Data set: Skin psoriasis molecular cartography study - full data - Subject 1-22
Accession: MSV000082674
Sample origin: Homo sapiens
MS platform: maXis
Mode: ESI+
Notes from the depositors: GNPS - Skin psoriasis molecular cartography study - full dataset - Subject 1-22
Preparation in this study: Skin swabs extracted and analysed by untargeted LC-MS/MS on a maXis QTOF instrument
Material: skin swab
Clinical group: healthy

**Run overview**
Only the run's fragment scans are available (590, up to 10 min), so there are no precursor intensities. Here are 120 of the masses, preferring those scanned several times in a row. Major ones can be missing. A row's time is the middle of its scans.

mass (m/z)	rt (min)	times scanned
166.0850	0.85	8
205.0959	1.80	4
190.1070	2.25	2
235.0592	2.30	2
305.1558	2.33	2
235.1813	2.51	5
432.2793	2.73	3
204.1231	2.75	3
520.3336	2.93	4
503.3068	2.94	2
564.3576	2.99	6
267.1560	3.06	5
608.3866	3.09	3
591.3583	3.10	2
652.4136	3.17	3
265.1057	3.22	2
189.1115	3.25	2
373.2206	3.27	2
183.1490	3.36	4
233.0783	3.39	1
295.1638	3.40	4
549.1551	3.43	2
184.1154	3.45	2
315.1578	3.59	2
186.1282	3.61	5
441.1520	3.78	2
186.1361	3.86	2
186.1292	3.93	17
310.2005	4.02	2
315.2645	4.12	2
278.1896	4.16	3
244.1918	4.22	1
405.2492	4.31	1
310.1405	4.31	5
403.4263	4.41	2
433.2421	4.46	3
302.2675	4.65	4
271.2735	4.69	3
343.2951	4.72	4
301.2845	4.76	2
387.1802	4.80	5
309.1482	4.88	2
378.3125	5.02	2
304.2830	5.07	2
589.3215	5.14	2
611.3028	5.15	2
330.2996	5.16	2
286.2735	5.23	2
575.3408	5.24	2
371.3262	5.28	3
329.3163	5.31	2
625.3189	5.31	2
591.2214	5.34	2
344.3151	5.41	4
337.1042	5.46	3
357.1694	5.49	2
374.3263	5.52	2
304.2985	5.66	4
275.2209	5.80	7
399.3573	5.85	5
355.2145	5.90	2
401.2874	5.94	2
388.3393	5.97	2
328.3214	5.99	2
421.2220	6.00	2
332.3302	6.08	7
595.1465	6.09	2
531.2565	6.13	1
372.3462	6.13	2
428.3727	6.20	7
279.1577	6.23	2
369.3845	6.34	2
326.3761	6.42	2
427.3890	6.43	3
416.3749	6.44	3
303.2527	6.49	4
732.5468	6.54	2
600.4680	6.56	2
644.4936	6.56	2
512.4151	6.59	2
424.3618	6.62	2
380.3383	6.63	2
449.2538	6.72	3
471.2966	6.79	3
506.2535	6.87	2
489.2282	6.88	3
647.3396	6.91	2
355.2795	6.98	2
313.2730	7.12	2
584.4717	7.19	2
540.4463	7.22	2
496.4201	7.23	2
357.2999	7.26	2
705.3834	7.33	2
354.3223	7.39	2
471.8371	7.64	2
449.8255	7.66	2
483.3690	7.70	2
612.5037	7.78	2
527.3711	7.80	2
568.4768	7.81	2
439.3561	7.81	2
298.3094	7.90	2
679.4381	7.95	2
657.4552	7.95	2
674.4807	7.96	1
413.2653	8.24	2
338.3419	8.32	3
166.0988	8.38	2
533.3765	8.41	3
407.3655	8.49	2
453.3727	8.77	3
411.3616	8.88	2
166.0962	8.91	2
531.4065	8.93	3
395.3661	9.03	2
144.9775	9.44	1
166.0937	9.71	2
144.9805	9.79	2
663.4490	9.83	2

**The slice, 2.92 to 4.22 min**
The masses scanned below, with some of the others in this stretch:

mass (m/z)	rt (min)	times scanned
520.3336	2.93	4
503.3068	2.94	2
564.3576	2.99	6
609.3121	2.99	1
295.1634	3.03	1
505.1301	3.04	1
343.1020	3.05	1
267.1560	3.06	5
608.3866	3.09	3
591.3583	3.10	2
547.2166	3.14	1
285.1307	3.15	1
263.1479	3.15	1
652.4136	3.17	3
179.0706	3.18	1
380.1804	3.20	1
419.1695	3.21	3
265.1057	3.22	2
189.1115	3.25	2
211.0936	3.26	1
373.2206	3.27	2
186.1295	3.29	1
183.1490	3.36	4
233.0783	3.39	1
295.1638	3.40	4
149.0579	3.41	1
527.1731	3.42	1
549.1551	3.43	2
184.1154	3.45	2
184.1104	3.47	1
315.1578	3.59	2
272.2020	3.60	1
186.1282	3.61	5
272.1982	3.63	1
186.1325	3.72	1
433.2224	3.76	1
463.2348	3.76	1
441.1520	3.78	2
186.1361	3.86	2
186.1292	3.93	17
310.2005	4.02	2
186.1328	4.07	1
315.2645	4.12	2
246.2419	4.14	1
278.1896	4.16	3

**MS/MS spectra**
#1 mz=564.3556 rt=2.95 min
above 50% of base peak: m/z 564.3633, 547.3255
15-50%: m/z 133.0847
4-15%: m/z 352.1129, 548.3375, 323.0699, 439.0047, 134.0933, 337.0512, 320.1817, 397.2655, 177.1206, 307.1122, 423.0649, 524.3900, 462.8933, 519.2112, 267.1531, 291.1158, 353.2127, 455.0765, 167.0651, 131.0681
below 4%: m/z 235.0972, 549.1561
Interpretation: Composition C24H54NO13+; not identified further. A better scan would help confirm this.

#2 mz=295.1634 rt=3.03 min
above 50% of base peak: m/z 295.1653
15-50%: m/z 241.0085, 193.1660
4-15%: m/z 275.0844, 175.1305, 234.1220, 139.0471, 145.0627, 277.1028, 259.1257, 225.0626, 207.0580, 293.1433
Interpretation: Best ion formula, uncertain: C15H23N2O4+. A better scan would help confirm this. Much of the strong signal is not assigned to this ion.

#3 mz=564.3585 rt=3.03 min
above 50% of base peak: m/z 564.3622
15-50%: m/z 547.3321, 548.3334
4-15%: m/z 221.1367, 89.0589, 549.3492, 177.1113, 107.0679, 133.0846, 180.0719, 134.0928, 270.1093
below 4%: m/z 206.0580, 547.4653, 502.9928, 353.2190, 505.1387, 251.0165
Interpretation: Likely dodecaethylene glycol, OCCOCCOCCOCCOCCOCCOCCOCCOCCOCCOCCOCCO (C24H50O13, [M+NH4]+).
Chance of each structure for C24H50O13 [M+NH4]+:
- dodecaethylene glycol, OCCOCCOCCOCCOCCOCCOCCOCCOCCOCCOCCOCCO: 0.79
- other: 0.21

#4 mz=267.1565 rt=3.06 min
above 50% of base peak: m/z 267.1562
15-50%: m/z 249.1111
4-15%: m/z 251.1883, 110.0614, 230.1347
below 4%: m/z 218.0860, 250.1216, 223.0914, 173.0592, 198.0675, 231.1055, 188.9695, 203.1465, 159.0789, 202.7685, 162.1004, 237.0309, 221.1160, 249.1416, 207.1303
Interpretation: Composition C13H24NaO4+; not identified further. A better scan would help confirm this.

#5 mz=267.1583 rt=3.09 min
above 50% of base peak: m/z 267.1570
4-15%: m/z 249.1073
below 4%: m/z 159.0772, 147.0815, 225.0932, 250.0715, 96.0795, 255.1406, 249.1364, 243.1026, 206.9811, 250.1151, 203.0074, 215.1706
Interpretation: Composition C15H23O4+; not identified further. A better scan would help confirm this.

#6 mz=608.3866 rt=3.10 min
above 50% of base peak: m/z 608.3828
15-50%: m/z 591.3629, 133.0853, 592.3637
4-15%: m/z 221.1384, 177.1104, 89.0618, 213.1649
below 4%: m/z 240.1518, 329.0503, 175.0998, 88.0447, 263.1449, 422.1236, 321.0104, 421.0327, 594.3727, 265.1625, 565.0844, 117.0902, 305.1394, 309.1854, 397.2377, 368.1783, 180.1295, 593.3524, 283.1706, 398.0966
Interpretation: Assigned product ions: 221.1384 C10H21O5+, 133.0853 C6H13O3+. Best ion formula, uncertain: C26H58NO14+.

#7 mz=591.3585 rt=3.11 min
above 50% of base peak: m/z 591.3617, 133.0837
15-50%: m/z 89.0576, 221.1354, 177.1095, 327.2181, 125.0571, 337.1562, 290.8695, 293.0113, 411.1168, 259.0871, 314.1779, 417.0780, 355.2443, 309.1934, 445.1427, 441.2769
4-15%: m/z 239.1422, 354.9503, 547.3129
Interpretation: Best ion formula, uncertain: C26H55O14+. Much of the strong signal is not assigned to this ion.

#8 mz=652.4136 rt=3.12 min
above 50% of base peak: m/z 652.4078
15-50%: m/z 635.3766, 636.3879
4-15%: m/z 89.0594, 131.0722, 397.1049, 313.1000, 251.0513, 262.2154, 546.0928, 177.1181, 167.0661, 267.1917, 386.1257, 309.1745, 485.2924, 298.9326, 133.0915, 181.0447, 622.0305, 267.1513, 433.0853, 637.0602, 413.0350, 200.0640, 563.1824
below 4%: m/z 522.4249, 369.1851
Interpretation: Best ion formula, uncertain: C28H62NO15+. A better scan would help confirm this.

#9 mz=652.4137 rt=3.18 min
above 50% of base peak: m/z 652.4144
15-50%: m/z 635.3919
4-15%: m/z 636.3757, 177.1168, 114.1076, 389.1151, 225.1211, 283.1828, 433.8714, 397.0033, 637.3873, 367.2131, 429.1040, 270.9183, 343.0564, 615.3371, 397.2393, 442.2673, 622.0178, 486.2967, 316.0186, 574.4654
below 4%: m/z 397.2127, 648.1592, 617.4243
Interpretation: Composition C28H62NO15+; not identified further. A better scan would help confirm this.

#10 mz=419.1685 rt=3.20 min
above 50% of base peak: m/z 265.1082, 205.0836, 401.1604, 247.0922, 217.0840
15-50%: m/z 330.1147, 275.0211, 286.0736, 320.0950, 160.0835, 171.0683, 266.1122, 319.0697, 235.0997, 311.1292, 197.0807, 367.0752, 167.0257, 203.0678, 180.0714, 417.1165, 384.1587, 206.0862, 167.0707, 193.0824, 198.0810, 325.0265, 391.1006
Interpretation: Composition C22H27O8+; not identified further. A better scan would help confirm this. Much of the strong signal is not assigned to this ion.

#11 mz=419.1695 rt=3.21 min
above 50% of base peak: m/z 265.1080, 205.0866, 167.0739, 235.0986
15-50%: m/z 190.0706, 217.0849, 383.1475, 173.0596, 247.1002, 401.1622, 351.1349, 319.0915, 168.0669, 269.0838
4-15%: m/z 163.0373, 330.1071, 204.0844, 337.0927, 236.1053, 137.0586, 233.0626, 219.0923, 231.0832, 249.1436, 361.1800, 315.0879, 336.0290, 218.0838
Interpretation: Tentatively syringaresinol, COc1cc(C2OCC3C(c4cc(OC)c(O)c(OC)c4)OCC23)cc(OC)c1O (C22H26O8, [M+H]+).

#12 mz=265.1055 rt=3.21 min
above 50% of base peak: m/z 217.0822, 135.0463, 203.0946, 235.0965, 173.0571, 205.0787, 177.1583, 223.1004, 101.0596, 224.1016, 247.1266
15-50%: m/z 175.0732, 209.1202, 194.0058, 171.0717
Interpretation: Composition C14H17O5+; not identified further. A better scan would help confirm this. Much of the strong signal is not assigned to this ion.

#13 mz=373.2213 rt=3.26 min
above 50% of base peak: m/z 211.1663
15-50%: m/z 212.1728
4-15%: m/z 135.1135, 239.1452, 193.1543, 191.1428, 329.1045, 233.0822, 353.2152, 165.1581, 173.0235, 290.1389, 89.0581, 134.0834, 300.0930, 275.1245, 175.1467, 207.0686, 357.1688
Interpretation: Assigned product ions: 191.1428 C13H19O+, 175.1467 C13H19+. Ion C19H33O7+, likely [M+H]+ of C19H32O7; structure open. Much of the strong signal is not assigned to this ion.

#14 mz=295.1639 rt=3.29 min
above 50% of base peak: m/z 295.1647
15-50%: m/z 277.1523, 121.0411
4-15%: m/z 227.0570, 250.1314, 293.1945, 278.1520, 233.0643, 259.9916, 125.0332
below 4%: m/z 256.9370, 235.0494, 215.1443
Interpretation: Best ion formula, uncertain: C15H23N2O4+. A better scan would help confirm this.

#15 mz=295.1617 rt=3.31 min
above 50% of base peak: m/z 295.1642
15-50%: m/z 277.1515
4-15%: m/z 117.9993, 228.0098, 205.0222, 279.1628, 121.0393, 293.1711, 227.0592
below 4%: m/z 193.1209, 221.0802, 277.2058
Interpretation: Best ion formula, uncertain: C13H24N2NaO4+. A better scan would help confirm this.

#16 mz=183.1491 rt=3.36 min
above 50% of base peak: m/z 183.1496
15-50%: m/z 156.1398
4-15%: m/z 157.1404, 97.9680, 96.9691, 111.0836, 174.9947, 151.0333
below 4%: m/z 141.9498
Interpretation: Best ion formula, uncertain: C10H19N2O+.

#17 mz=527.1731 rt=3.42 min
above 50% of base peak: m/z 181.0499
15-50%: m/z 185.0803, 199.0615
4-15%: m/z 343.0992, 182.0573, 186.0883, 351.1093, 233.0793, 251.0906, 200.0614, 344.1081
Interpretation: Tentatively COc1cc(C(=O)OCC2OC(Oc3cc(OC)c(OC)c(OC)c3)C(O)C(O)C2O)cc(OC)c1O or a related isomer (C24H30O13, [M+H]+).
Chance of each structure for C24H30O13 [M+H]+:
- COc1cc(C(=O)OCC2OC(Oc3cc(OC)c(OC)c(OC)c3)C(O)C(O)C2O)cc(OC)c1O: 0.12
- COc1cc(OC)c(OC2OC(COC(=O)c3cc(OC)c(O)c(OC)c3)C(O)C(O)C2O)c(OC)c1 (in silico): 0.04
- other: 0.84

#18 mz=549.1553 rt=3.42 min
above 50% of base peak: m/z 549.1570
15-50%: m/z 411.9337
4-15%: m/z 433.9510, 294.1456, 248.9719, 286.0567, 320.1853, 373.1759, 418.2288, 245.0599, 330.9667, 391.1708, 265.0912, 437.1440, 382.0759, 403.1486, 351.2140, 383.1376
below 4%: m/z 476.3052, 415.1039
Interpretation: Elutes with scan 17, and together they fit one molecule, C24H30O13, as [M+H]+ there and [M+Na]+ here. The ion is then C24H30NaO13+.

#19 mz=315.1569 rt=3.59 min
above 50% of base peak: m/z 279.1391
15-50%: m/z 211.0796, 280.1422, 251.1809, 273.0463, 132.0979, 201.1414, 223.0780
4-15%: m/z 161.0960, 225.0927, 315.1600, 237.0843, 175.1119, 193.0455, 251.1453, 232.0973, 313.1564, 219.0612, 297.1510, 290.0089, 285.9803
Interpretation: Composition C19H23O4+; not identified further. A better scan would help confirm this. Much of the strong signal is not assigned to this ion.

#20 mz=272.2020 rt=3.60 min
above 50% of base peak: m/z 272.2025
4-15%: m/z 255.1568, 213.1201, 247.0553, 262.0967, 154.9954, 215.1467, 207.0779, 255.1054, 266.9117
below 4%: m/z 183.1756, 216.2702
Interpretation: Composition C18H26NO+; not identified further. A better scan would help confirm this.

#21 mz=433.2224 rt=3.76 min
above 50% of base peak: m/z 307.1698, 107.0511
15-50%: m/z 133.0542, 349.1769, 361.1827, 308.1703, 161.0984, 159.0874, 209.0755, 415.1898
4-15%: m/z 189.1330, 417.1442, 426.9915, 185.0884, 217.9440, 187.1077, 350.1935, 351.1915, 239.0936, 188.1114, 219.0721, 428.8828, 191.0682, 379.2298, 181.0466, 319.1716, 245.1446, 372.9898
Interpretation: Best ion formula, uncertain: C24H33O7+. A better scan would help confirm this. Much of the strong signal is not assigned to this ion.

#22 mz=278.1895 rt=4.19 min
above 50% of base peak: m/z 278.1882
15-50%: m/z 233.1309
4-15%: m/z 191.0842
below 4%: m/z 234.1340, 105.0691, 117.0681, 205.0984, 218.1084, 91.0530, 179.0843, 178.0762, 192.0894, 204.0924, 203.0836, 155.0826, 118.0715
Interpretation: Fragment formulas: 233.1309 C18H17+, 191.0842 C15H11+, 179.0843 C14H11+, 105.0691 C8H9+, 91.0530 C7H7+. Composition C20H24N+; not identified further.

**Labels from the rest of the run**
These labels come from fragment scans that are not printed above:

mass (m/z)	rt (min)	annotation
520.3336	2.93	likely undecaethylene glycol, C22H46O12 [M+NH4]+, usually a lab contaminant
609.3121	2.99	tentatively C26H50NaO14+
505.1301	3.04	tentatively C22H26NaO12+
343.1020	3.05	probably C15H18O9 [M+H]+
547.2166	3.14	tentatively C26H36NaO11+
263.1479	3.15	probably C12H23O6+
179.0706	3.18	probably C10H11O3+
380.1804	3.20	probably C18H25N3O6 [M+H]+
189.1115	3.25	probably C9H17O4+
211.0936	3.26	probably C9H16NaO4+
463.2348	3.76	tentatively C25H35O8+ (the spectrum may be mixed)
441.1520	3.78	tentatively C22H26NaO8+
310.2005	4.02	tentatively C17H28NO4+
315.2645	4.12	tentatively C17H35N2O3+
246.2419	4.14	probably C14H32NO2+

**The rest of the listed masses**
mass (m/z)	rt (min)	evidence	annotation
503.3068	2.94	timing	probably [M+H]+ of the molecule that gives 520.3336 (likely undecaethylene glycol), usually a lab contaminant
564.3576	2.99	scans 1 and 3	likely dodecaethylene glycol, C24H50O13 [M+NH4]+, usually a lab contaminant
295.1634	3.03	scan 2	tentatively C15H23N2O4+ (the spectrum may be mixed)
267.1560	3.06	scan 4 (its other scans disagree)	probably C13H24NaO4+
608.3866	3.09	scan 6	tentatively C26H58NO14+
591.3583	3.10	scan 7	tentatively C26H55O14+ (the spectrum may be mixed)
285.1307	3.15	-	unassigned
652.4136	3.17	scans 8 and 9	tentatively C28H62NO15+
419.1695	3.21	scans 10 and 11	tentatively syringaresinol, C22H26O8 [M+H]+
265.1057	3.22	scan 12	probably C14H17O5+ (the spectrum may be mixed)
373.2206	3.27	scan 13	probably C19H32O7 [M+H]+ (the spectrum may be mixed)
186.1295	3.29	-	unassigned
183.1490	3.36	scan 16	tentatively C10H19N2O+
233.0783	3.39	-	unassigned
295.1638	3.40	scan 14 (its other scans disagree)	tentatively C15H23N2O4+
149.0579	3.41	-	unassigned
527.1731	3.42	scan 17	tentatively COc1cc(C(=O)OCC2OC(Oc3cc(OC)c(OC)c(OC)c3)C(O)C(O)C2O)cc(OC)c1O or an isomer, C24H30O13 [M+H]+
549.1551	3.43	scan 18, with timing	probably [M+Na]+ of the molecule that gives 527.1731 (C24H30O13)
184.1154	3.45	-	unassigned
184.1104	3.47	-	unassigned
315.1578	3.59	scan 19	probably C19H23O4+ (the spectrum may be mixed)
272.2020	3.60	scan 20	probably C18H26NO+
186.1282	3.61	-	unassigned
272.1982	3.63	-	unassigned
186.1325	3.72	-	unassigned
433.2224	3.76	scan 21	tentatively C24H33O7+ (the spectrum may be mixed)
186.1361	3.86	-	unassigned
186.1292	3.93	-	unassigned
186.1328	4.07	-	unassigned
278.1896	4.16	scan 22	C20H24N+

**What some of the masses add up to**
- At 2.93 min, 2 masses probably come from one molecule, likely undecaethylene glycol (C22H46O12), usually a lab contaminant: 520.3336 [M+NH4]+ and 503.3068 [M+H]+.
- At 3.42 min, 2 masses probably come from one molecule, tentatively COc1cc(C(=O)OCC2OC(Oc3cc(OC)c(OC)c(OC)c3)C(O)C(O)C2O)cc(OC)c1O or an isomer (C24H30O13): 527.1731 [M+H]+ and 549.1551 [M+Na]+.